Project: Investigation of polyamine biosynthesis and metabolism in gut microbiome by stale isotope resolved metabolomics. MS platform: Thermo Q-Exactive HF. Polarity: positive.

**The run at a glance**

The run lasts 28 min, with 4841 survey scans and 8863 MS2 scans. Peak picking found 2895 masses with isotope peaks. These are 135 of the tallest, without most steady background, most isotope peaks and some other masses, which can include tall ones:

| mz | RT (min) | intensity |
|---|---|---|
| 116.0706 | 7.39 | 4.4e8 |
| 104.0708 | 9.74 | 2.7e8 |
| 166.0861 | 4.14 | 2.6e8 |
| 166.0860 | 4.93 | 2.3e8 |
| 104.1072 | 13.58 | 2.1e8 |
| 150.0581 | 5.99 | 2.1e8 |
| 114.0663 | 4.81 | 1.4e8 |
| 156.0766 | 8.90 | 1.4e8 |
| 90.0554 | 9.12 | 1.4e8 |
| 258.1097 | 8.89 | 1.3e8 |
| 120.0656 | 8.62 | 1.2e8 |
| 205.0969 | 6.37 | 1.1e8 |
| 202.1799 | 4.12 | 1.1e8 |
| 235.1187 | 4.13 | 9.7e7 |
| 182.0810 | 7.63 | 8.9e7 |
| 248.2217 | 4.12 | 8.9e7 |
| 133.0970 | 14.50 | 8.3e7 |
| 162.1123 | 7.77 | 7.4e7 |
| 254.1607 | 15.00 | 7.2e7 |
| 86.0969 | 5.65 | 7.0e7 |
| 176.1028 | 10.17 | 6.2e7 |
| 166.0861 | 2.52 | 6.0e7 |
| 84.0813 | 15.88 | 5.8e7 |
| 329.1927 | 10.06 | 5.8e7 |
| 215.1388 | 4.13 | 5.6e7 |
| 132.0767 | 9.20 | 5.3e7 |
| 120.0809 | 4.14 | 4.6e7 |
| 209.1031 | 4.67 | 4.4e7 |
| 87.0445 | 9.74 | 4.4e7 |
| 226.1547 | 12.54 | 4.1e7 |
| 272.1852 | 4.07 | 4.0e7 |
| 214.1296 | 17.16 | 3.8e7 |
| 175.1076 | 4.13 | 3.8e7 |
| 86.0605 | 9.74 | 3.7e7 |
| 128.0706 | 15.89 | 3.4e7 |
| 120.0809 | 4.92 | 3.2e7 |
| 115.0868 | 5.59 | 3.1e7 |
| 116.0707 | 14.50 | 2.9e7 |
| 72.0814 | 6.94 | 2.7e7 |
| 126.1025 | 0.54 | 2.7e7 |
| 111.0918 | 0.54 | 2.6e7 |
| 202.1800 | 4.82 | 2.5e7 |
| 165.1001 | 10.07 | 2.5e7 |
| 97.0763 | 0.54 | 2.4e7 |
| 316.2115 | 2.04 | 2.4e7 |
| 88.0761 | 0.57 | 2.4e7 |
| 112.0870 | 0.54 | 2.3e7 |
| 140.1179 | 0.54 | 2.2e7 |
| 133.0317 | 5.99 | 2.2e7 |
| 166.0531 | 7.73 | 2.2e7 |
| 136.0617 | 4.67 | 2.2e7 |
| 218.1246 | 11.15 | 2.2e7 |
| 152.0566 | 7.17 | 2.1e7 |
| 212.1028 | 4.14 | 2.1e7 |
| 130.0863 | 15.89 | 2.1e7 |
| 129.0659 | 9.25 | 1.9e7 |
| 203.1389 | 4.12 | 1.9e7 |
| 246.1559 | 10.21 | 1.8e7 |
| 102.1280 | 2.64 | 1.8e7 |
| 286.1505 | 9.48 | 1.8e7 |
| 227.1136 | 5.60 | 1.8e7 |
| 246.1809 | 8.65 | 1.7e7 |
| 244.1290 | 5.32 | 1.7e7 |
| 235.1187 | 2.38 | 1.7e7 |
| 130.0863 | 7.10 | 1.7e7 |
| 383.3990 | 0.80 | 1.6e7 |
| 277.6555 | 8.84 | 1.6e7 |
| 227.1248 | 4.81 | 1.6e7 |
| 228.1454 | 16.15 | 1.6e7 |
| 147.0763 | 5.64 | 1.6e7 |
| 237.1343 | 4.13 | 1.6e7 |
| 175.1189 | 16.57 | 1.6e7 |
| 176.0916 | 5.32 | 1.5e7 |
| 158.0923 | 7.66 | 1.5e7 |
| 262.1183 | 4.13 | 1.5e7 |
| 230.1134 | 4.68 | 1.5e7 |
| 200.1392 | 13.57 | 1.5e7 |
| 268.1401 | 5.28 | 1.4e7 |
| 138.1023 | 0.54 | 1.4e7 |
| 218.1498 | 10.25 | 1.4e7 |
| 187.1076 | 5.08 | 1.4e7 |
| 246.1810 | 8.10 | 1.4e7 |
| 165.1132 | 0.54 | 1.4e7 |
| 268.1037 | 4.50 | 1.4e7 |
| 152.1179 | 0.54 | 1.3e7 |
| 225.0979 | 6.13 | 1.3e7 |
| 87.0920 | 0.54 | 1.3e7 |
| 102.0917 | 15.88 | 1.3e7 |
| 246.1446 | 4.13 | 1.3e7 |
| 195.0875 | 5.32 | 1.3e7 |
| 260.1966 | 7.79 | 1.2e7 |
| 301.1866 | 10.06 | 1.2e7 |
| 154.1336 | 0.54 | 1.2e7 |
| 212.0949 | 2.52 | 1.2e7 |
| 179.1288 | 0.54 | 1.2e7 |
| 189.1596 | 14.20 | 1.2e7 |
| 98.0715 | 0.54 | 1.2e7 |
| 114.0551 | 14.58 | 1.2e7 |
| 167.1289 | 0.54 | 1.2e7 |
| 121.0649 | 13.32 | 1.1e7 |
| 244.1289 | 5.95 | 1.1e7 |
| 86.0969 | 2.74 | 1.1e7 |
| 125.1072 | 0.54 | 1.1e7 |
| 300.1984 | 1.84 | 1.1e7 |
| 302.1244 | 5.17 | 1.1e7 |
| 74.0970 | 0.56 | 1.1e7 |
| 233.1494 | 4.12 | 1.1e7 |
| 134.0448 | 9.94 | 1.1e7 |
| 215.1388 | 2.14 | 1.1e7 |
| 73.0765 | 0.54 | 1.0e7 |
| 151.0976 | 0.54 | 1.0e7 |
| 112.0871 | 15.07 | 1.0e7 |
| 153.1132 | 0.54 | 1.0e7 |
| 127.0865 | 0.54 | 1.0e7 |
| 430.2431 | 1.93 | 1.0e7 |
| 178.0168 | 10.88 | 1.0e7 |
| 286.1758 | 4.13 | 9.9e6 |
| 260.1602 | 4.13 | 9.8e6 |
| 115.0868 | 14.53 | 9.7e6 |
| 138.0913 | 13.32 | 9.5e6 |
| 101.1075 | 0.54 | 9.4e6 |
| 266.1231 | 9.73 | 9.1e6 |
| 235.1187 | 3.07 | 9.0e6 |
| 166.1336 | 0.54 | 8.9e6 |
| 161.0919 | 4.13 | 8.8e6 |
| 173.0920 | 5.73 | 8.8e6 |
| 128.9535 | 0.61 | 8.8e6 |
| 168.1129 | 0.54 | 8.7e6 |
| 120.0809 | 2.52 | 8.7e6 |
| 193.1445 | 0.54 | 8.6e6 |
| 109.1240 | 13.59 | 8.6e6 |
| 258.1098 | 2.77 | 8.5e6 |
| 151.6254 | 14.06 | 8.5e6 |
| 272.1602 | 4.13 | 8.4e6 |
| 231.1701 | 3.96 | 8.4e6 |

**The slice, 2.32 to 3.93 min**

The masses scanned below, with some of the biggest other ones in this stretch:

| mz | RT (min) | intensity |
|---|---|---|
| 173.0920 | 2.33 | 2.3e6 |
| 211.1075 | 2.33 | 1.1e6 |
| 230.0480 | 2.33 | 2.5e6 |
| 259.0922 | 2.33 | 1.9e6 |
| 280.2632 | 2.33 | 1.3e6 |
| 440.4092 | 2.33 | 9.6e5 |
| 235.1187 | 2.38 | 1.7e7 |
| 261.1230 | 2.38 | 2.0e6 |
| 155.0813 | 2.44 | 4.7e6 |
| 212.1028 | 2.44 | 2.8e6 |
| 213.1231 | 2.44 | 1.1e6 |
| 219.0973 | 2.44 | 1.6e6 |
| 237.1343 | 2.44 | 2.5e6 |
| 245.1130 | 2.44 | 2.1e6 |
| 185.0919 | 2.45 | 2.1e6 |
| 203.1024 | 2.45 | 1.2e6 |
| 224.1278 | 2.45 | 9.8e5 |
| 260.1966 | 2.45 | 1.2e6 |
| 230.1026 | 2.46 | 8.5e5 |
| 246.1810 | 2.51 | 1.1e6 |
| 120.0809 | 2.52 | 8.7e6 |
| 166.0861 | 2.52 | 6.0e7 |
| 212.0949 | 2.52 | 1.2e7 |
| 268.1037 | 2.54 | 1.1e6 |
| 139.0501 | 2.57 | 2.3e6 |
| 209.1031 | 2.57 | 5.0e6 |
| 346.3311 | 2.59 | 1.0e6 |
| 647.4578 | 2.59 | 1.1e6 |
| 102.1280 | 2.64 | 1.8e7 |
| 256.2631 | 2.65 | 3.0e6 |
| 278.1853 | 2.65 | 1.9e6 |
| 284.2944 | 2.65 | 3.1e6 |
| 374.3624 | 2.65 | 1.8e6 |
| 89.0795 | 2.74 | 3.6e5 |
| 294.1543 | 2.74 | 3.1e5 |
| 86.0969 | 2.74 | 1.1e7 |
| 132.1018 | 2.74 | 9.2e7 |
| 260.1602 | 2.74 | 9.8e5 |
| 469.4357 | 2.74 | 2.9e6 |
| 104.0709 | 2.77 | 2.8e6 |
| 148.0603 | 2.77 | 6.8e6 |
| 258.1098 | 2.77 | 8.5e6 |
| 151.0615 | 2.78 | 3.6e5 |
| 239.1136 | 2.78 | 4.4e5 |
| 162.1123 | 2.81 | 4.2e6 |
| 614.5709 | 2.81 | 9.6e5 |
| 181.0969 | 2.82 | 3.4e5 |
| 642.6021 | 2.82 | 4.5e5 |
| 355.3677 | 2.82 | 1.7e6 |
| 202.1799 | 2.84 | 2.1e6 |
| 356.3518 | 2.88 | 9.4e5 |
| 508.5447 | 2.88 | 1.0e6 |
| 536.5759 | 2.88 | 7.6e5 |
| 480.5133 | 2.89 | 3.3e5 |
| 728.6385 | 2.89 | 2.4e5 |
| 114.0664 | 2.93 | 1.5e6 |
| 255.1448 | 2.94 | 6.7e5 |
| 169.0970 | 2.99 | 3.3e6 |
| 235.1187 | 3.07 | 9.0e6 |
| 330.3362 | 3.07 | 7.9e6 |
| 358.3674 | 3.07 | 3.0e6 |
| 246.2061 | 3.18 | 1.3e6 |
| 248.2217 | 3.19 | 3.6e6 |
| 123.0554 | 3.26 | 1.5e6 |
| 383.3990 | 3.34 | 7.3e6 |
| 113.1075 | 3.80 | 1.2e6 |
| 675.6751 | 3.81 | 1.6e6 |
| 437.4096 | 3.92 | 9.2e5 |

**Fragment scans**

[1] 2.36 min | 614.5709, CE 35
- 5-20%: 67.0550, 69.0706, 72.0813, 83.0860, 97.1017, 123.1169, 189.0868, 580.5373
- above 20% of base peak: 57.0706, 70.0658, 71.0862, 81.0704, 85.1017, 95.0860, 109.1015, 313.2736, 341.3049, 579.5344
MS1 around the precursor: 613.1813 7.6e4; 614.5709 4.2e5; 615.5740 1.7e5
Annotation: The ion is C37H76NO5+. Confidence 0.99.
Fragment ions: 57.0706 C4H9+; 67.0550 C5H7+; 69.0706 C5H9+; 71.0862 C5H11+; 81.0704 C6H9+; 83.0860 C6H11+; 85.1017 C6H13+; 95.0860 C7H11+; 97.1017 C7H13+; 109.1015 C8H13+; 123.1169 C9H15+; 313.2736 C19H37O3+; 341.3049 C21H41O3+; 579.5344 C37H71O4+ (loss of H2O + NH3)

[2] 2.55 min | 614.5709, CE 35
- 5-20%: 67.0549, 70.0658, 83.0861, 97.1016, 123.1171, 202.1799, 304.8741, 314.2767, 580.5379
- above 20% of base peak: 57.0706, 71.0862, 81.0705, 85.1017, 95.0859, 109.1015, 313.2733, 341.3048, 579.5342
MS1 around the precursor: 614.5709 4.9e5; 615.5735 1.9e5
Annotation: The ion is C37H76NO5+. Confidence 1.00.
Fragment ions: 57.0706 C4H9+; 67.0549 C5H7+; 71.0862 C5H11+; 81.0705 C6H9+; 83.0861 C6H11+; 85.1017 C6H13+; 95.0859 C7H11+; 97.1016 C7H13+; 109.1015 C8H13+; 123.1171 C9H15+; 202.1799 C11H24NO2+; 341.3048 C21H41O3+; 579.5342 C37H71O4+ (loss of H2O + NH3)

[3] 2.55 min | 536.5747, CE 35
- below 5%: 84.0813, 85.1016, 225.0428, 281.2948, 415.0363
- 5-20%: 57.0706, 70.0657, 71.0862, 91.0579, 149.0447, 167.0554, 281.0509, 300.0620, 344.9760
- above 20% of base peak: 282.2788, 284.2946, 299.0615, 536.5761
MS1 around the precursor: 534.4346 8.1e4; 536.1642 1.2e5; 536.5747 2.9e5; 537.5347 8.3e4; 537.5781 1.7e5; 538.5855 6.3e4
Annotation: Small ions: 149.0447 C5H9O5+, 85.1016 C6H13+, 84.0813 C5H10N+, 71.0862 C5H11+, 70.0657 C4H8N+.

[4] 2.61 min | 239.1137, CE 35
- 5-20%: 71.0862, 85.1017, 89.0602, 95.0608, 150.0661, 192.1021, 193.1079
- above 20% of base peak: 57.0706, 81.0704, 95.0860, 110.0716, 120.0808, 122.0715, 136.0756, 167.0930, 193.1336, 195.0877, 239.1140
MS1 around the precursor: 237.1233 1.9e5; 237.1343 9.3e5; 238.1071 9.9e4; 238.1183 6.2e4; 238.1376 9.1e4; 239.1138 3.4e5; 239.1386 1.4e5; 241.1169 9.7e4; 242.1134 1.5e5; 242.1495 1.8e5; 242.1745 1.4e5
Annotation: Best ion formula, uncertain: C10H15N4O3+. Confidence 0.77.
Fragment ions: 57.0706 C4H9+; 71.0862 C5H11+; 81.0704 C6H9+; 85.1017 C6H13+; 89.0602 C4H9O2+; 95.0608 C5H7N2+; 95.0860 C7H11+; 110.0716 C5H8N3+; 120.0808 C8H10N+; 122.0715 C6H8N3+; 136.0756 C8H10NO+; 150.0661 C7H8N3O+ (loss of C3H7NO2); 167.0930 C7H11N4O+ (loss of C3H4O2); 193.1079 C9H13N4O+ (loss of CH2O2); 195.0877 C8H11N4O2+ (loss of C2H4O); 239.1140 C10H15N4O3+ (precursor)

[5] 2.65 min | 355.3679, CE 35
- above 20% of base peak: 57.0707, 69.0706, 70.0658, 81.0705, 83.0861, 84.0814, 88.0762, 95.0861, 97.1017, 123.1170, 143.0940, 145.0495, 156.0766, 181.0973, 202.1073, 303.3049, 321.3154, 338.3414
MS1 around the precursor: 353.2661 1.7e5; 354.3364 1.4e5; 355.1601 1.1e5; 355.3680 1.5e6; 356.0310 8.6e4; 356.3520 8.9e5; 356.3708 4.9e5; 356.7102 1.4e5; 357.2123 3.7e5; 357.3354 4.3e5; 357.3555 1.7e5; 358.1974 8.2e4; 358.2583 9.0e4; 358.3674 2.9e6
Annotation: C22H47N2O+; most likely C22H43NO as [M+NH4]+. No structure assigned. Confidence 0.80.
Fragment ions: 57.0707 C4H9+; 69.0706 C5H9+; 70.0658 C4H8N+; 81.0705 C6H9+; 83.0861 C6H11+; 84.0814 C5H10N+; 88.0762 C4H10NO+; 95.0861 C7H11+; 97.1017 C7H13+; 123.1170 C9H15+; 338.3414 C22H44NO+ (loss of NH3)

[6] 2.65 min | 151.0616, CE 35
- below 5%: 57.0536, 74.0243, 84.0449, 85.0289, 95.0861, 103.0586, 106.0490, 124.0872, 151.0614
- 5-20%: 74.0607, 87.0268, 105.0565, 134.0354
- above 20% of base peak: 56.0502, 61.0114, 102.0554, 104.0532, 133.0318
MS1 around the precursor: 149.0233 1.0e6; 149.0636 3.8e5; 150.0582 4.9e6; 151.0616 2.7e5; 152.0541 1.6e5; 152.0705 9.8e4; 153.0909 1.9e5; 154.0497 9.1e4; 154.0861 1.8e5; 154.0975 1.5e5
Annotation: Best ion formula, uncertain: C6H7N4O+. Some main peaks are unassigned, so the spectrum may be mixed.

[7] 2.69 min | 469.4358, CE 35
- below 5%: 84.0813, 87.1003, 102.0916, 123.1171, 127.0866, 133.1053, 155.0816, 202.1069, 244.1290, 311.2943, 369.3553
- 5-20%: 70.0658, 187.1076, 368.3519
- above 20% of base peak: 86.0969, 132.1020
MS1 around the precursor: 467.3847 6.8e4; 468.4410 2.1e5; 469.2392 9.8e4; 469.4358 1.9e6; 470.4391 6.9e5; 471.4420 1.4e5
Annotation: Best ion formula, uncertain: C28H57N2O3+. Confidence 0.87.
Fragment ions: 70.0658 C4H8N+; 86.0969 C5H12N+; 127.0866 C6H11N2O+; 132.1020 C6H14NO2+; 155.0816 C7H11N2O2+; 187.1076 C8H15N2O3+; 311.2943 C20H39O2+; 368.3519 C23H46NO2+

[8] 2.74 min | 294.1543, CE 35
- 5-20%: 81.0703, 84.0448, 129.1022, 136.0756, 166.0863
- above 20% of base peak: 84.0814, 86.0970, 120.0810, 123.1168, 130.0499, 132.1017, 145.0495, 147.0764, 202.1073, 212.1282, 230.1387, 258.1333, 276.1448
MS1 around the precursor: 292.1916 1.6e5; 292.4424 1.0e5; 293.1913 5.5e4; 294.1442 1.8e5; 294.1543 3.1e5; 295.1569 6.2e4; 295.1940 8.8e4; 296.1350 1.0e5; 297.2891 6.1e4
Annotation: Best ion formula, uncertain: C12H24NO7+. Confidence 0.88.
Fragment ions: 81.0703 C6H9+; 84.0448 C4H6NO+; 84.0814 C5H10N+; 86.0970 C5H12N+; 120.0810 C8H10N+; 123.1168 C9H15+; 130.0499 C5H8NO3+; 132.1017 C6H14NO2+; 136.0756 C8H10NO+; 145.0495 C6H9O4+; 166.0863 C9H12NO2+; 202.1073 C9H16NO4+ (loss of C3H8O3); 212.1282 C11H18NO3+; 230.1387 C11H20NO4+ (loss of CH2O2 + H2O); 258.1333 C12H20NO5+ (loss of 2 H2O); 276.1448 C12H22NO6+ (loss of H2O)

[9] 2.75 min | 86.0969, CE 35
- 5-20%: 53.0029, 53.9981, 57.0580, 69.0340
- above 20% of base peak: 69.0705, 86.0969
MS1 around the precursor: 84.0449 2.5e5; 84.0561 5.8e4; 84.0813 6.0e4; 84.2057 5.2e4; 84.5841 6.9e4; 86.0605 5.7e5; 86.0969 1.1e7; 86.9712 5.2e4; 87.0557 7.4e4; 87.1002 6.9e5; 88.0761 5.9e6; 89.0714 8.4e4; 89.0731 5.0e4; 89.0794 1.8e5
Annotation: Precursor loses NH3 to 69.0705. Small ions: 69.0705 C5H9+.

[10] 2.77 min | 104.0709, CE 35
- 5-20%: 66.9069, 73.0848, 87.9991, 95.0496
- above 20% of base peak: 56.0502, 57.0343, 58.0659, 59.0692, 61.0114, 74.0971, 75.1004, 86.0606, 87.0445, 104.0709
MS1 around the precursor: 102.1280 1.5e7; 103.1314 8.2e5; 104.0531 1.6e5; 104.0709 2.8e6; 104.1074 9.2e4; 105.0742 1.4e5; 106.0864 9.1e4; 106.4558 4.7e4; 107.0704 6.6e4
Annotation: C4H10NO2+; most likely C4H9NO2 as [M+H]+. No structure assigned. Confidence 0.80.
Structure candidates for C4H9NO2 [M+H]+, most likely first: 3-aminoisobutanoic acid, CC(CN)C(=O)O, p=0.17; other, p=0.83
Fragment ions: 56.0502 C3H6N+ (loss of CH4O2); 57.0343 C3H5O+ (loss of CH5NO); 58.0659 C3H8N+ (loss of CH2O2); 86.0606 C4H8NO+ (loss of H2O); 87.0445 C4H7O2+ (loss of NH3); 104.0709 C4H10NO2+ (precursor)

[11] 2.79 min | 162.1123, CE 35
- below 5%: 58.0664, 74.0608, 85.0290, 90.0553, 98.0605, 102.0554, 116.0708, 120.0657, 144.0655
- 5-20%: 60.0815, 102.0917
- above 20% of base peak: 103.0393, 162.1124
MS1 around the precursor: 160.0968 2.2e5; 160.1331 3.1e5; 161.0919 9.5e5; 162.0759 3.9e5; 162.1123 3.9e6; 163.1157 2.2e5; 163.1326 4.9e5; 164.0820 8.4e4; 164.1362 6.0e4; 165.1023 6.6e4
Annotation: The ion is C7H16NO3+. Confidence 1.00.
Fragment ions: 60.0815 C3H10N+; 74.0608 C3H8NO+ (loss of C4H8O2); 85.0290 C4H5O2+; 98.0605 C5H8NO+; 102.0554 C4H8NO2+ (loss of C3H8O); 102.0917 C5H12NO+ (loss of C2H4O2); 103.0393 C4H7O3+ (loss of C3H9N); 116.0708 C5H10NO2+ (loss of C2H6O); 120.0657 C4H10NO3+ (loss of C3H6); 162.1124 C7H16NO3+ (precursor)

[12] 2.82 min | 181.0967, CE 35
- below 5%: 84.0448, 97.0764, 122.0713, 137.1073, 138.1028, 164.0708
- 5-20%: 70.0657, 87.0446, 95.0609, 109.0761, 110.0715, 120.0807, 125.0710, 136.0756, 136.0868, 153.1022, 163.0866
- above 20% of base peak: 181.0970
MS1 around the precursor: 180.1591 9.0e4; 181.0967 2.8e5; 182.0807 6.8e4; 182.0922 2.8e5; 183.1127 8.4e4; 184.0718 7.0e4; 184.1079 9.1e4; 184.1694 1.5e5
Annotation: The ion is C9H13N2O2+. Confidence 0.99.
Fragment ions: 70.0657 C4H8N+; 84.0448 C4H6NO+ (loss of C5H7NO); 87.0446 C4H7O2+ (loss of C5H6N2); 95.0609 C5H7N2+ (loss of C4H6O2); 97.0764 C5H9N2+ (loss of C4H4O2); 109.0761 C6H9N2+ (loss of C3H4O2); 120.0807 C8H10N+ (loss of CH3NO2); 125.0710 C6H9N2O+ (loss of C3H4O); 136.0756 C8H10NO+ (loss of CH3NO); 137.1073 C8H13N2+ (loss of CO2); 153.1022 C8H13N2O+ (loss of CO); 163.0866 C9H11N2O+ (loss of H2O); 164.0708 C9H10NO2+ (loss of NH3); 181.0970 C9H13N2O2+ (precursor)

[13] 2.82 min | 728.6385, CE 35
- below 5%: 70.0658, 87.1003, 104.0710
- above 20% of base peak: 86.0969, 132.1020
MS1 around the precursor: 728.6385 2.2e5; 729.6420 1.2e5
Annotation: Formula only (level 4): ion C43H86NO7+; adduct uncertain.
Fragment ions: 86.0969 C5H12N+; 132.1020 C6H14NO2+

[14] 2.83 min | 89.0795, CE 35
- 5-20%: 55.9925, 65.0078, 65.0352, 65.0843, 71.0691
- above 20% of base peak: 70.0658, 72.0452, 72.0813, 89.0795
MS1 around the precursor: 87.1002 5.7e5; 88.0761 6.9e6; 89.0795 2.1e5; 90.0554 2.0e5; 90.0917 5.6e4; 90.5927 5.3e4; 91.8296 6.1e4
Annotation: Not annotated.

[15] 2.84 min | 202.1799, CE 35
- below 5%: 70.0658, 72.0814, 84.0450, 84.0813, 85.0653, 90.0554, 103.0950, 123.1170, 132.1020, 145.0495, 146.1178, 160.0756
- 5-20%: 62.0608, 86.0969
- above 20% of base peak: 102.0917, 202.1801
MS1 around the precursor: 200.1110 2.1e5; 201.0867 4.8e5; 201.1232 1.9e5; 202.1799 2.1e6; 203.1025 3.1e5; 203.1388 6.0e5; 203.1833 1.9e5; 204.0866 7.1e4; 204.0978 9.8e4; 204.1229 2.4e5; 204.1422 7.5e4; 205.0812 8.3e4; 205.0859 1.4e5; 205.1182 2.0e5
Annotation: C11H24NO2+; most likely C11H23NO2 as [M+H]+. No structure assigned. Confidence 0.80.
Structure candidates for C11H23NO2 [M+H]+, most likely first: 4-Hydroxy-1-(2-hydroxyethyl)-2,2,6,6-tetramethylpiperidine, CC1(C)CC(O)CC(C)(C)N1CCO, p=0.12; other, p=0.88
Fragment ions: 62.0608 C2H8NO+; 70.0658 C4H8N+; 84.0813 C5H10N+; 85.0653 C5H9O+; 86.0969 C5H12N+; 102.0917 C5H12NO+; 123.1170 C9H15+; 132.1020 C6H14NO2+ (loss of C5H10); 146.1178 C7H16NO2+ (loss of C4H8); 202.1801 C11H24NO2+ (precursor)

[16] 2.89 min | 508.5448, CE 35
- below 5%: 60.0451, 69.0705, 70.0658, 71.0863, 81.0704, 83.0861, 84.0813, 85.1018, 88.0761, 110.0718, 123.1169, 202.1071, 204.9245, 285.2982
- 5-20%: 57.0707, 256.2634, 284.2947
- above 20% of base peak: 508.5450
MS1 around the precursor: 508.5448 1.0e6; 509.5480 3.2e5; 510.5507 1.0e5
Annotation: C34H70NO+; most likely C34H69NO as [M+H]+. No structure assigned. Confidence 0.75.
Fragment ions: 57.0707 C4H9+; 60.0451 C2H6NO+; 69.0705 C5H9+; 70.0658 C4H8N+; 71.0863 C5H11+; 81.0704 C6H9+; 83.0861 C6H11+; 84.0813 C5H10N+; 85.1018 C6H13+; 88.0761 C4H10NO+; 123.1169 C9H15+; 256.2634 C16H34NO+; 284.2947 C18H38NO+; 508.5450 C34H70NO+ (precursor)

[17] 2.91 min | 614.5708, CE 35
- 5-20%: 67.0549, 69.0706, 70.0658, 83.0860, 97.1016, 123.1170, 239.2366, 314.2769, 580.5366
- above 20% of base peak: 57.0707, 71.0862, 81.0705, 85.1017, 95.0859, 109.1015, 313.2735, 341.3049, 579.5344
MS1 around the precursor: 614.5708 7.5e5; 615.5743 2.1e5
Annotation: Fragments are those of a diacylglycerol. Mass fits DG 16:0_18:0, C37H72O5, as [M+NH4]+.
Fragment ions: 57.0707 C4H9+; 67.0549 C5H7+; 69.0706 C5H9+; 70.0658 C4H8N+; 71.0862 C5H11+; 81.0705 C6H9+; 83.0860 C6H11+; 85.1017 C6H13+; 95.0859 C7H11+; 97.1016 C7H13+; 109.1015 C8H13+; 123.1170 C9H15+; 239.2366 C16H31O+; 313.2735 C19H37O3+; 341.3049 C21H41O3+; 579.5344 C37H71O4+ (loss of H2O + NH3)

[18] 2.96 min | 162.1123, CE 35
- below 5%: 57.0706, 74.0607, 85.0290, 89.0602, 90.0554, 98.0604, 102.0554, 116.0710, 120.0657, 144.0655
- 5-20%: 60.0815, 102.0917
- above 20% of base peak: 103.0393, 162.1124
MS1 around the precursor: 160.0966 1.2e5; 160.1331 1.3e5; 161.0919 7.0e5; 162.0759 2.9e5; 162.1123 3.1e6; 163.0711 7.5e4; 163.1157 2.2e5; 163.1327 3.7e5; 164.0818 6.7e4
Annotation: The ion is C7H16NO3+. Confidence 1.00.
Fragment ions: 60.0815 C3H10N+; 74.0607 C3H8NO+ (loss of C4H8O2); 85.0290 C4H5O2+; 98.0604 C5H8NO+; 102.0554 C4H8NO2+ (loss of C3H8O); 102.0917 C5H12NO+ (loss of C2H4O2); 103.0393 C4H7O3+ (loss of C3H9N); 116.0710 C5H10NO2+ (loss of C2H6O); 120.0657 C4H10NO3+ (loss of C3H6); 162.1124 C7H16NO3+ (precursor)

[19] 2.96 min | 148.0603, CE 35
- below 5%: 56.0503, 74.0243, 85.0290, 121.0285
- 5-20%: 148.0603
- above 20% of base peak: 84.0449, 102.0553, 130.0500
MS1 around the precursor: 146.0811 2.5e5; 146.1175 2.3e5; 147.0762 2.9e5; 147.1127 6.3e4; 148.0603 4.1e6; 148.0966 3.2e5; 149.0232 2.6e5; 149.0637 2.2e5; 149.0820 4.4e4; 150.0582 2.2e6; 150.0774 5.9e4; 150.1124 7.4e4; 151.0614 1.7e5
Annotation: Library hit: glutamic acid; C5H9NO4; [M+H]+; NC(CCC(=O)O)C(=O)O.
Fragment ions: 56.0503 C3H6N+ (loss of C2H4O4); 84.0449 C4H6NO+ (loss of CH2O2 + H2O); 85.0290 C4H5O2+ (loss of CH5NO2); 102.0553 C4H8NO2+ (loss of CH2O2); 130.0500 C5H8NO3+ (loss of H2O); 148.0603 C5H10NO4+ (precursor)

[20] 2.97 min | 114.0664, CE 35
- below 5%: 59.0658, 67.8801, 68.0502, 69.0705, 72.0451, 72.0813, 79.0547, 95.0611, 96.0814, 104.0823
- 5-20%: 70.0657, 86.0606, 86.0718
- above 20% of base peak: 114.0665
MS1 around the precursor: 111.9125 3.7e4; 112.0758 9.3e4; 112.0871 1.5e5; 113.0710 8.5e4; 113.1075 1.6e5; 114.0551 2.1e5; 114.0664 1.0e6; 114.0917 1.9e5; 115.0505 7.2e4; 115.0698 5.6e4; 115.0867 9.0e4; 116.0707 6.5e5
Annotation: The ion is C4H8N3O+.

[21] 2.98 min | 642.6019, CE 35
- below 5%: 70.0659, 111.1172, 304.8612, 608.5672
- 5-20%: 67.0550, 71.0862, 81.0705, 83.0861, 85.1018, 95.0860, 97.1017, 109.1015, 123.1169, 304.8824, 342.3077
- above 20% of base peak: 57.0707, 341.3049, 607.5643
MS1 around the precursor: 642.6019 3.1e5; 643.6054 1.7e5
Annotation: diacylglycerol; DG 18:0_18:0; C39H76O5; [M+NH4]+. Branching and the place of the chain on the backbone are not determined.
Fragment ions: 57.0707 C4H9+; 67.0550 C5H7+; 70.0659 C4H8N+; 71.0862 C5H11+; 81.0705 C6H9+; 83.0861 C6H11+; 85.1018 C6H13+; 95.0860 C7H11+; 97.1017 C7H13+; 109.1015 C8H13+; 111.1172 C8H15+; 123.1169 C9H15+; 341.3049 C21H41O3+

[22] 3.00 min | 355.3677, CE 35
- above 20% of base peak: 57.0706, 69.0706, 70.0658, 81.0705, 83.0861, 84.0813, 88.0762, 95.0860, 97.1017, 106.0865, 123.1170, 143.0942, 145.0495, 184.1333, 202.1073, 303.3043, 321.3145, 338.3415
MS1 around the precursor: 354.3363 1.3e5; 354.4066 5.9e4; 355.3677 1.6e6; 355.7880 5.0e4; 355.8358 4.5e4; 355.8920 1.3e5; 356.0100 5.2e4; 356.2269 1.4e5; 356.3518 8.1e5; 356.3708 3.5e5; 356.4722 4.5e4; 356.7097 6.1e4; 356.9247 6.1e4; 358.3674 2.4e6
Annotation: The ion is C22H47N2O+. Confidence 0.97.
Fragment ions: 57.0706 C4H9+; 69.0706 C5H9+; 70.0658 C4H8N+; 81.0705 C6H9+; 83.0861 C6H11+; 84.0813 C5H10N+; 88.0762 C4H10NO+; 95.0860 C7H11+; 97.1017 C7H13+; 123.1170 C9H15+; 338.3415 C22H44NO+ (loss of NH3)

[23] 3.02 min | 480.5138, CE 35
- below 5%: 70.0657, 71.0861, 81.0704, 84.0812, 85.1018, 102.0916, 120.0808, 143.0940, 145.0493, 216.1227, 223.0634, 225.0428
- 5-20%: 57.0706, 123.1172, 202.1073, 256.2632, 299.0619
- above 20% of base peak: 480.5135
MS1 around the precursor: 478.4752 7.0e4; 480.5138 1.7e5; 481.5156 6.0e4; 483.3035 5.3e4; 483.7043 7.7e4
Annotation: C32H66NO+; most likely C32H65NO as [M+H]+. No structure assigned. Confidence 0.83.
Fragment ions: 57.0706 C4H9+; 70.0657 C4H8N+; 71.0861 C5H11+; 81.0704 C6H9+; 84.0812 C5H10N+; 85.1018 C6H13+; 102.0916 C5H12NO+; 123.1172 C9H15+; 256.2632 C16H34NO+; 480.5135 C32H66NO+ (precursor)

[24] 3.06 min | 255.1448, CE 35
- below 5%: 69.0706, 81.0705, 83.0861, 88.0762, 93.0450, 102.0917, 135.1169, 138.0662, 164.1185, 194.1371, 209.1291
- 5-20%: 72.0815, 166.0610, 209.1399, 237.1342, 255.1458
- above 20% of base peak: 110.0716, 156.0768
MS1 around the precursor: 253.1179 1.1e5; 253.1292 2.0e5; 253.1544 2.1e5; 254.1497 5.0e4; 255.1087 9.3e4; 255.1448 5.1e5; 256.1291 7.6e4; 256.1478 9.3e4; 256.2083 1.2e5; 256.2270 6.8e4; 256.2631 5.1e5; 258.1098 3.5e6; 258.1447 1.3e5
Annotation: Tentatively valylhistidine, CC(C)C(N)C(=O)NC(Cc1cnc[nH]1)C(=O)O or a related isomer (C11H18N4O3, [M+H]+). Confidence 0.52.
Structure candidates for C11H18N4O3 [M+H]+, most likely first: valylhistidine, CC(C)C(N)C(=O)NC(Cc1cnc[nH]1)C(=O)O, p=0.41; other, p=0.59
Fragment ions: 72.0815 C4H10N+; 102.0917 C5H12NO+; 110.0716 C5H8N3+; 156.0768 C6H10N3O2+ (loss of C5H9NO); 166.0610 C7H8N3O2+ (loss of C4H11NO); 209.1399 C10H17N4O+ (loss of CH2O2); 237.1342 C11H17N4O2+ (loss of H2O); 255.1458 C11H19N4O3+ (precursor)

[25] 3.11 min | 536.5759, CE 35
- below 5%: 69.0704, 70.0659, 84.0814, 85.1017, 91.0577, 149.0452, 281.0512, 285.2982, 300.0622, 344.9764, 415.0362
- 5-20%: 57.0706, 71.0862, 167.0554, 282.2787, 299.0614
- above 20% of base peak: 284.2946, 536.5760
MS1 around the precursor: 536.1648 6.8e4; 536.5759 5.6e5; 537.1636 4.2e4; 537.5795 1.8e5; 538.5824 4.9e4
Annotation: Small ions: 149.0452 C5H9O5+, 85.1017 C6H13+, 84.0814 C5H10N+, 71.0862 C5H11+, 69.0704 C5H9+.

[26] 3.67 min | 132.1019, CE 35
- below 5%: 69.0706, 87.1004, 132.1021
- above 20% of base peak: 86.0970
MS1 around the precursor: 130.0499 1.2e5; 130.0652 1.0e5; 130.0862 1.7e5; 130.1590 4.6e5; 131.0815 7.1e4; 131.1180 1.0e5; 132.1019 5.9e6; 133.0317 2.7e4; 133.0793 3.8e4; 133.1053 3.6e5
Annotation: The ion is C6H14NO2+. Confidence 1.00.
Fragment ions: 86.0970 C5H12N+ (loss of CH2O2); 132.1021 C6H14NO2+ (precursor)

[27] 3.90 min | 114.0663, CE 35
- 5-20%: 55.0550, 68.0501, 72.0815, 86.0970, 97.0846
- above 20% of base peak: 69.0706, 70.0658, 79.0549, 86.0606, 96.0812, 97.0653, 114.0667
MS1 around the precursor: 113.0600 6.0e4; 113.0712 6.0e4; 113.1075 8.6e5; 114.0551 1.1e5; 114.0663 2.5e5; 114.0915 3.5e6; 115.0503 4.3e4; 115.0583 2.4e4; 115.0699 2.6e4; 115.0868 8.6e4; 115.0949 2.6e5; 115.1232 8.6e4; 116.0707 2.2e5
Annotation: The ion is C4H8N3O+. The spectrum may be mixed.

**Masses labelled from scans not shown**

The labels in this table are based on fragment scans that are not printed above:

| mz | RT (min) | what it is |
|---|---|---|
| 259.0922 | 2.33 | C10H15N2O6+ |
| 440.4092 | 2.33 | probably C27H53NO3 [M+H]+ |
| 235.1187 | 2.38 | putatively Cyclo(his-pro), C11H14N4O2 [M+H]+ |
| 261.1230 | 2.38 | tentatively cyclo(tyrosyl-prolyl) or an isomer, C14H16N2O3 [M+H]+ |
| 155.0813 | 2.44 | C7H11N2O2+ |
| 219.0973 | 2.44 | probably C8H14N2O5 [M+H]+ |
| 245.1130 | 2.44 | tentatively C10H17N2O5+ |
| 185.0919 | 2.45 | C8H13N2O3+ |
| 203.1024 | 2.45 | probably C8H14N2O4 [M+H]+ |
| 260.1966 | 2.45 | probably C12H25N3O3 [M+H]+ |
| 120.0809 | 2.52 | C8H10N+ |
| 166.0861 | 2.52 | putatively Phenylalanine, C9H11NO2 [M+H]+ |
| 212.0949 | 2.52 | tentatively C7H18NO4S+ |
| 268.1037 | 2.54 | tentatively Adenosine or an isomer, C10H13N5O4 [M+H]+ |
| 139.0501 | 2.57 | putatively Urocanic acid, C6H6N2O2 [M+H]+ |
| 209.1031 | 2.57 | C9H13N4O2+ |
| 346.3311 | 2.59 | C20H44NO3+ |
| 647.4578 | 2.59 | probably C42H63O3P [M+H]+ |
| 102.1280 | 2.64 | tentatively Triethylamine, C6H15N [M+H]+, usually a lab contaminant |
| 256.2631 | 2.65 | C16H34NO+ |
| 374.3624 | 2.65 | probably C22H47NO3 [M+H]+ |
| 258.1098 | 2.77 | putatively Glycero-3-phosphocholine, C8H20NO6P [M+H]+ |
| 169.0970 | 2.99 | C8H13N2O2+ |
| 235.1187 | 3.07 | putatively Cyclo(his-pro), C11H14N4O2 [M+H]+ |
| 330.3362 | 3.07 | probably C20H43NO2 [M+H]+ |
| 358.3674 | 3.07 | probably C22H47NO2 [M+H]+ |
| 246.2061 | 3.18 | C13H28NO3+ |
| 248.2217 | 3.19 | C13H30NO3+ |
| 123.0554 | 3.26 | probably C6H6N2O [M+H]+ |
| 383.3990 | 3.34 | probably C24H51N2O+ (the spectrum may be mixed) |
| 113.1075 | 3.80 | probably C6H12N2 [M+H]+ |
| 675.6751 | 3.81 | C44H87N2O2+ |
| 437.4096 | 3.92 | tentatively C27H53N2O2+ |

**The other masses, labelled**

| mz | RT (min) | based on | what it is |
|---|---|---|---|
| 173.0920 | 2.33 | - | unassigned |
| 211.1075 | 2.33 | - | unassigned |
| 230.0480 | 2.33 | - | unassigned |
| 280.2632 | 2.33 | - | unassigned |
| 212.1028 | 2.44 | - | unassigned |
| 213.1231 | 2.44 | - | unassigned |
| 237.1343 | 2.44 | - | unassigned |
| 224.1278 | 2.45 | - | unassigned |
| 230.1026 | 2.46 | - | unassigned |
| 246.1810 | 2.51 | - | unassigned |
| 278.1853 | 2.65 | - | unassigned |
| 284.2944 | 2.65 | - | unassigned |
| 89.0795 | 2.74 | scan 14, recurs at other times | unassigned (perhaps background, or a peak's tail) |
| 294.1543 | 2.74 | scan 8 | tentatively C12H24NO7+ |
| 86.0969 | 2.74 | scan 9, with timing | probably an in-source fragment of the molecule that gives 132.1018 (C6H14NO2+) |
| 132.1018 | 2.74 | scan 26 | C6H14NO2+ |
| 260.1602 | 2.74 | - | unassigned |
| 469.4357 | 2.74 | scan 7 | tentatively C28H57N2O3+ |
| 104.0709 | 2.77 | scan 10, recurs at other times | probably C4H9NO2 [M+H]+ (perhaps background, or a peak's tail) |
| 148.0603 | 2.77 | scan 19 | putatively glutamic acid, C5H9NO4 [M+H]+ |
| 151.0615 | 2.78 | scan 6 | tentatively C6H7N4O+ (the spectrum may be mixed) |
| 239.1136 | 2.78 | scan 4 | tentatively C10H15N4O3+ |
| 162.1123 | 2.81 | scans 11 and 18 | C7H16NO3+ |
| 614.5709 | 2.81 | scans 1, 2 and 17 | DG 16:0_18:0, C37H72O5 [M+NH4]+ |
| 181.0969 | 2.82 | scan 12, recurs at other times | C9H13N2O2+ (perhaps background, or a peak's tail) |
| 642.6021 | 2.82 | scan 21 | DG 18:0_18:0, C39H76O5 [M+NH4]+ |
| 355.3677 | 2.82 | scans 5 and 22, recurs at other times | probably C22H43NO [M+NH4]+ (perhaps background, or a peak's tail) |
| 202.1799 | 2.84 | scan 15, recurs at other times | probably C11H23NO2 [M+H]+ (perhaps background, or a peak's tail) |
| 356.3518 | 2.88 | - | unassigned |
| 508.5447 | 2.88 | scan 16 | probably C34H69NO [M+H]+ |
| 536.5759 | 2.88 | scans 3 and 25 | unassigned |
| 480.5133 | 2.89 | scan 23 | probably C32H65NO [M+H]+ |
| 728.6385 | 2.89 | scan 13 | C43H86NO7+ |
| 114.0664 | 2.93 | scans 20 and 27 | probably C4H8N3O+ |
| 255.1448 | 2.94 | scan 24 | tentatively valylhistidine or an isomer, C11H18N4O3 [M+H]+ |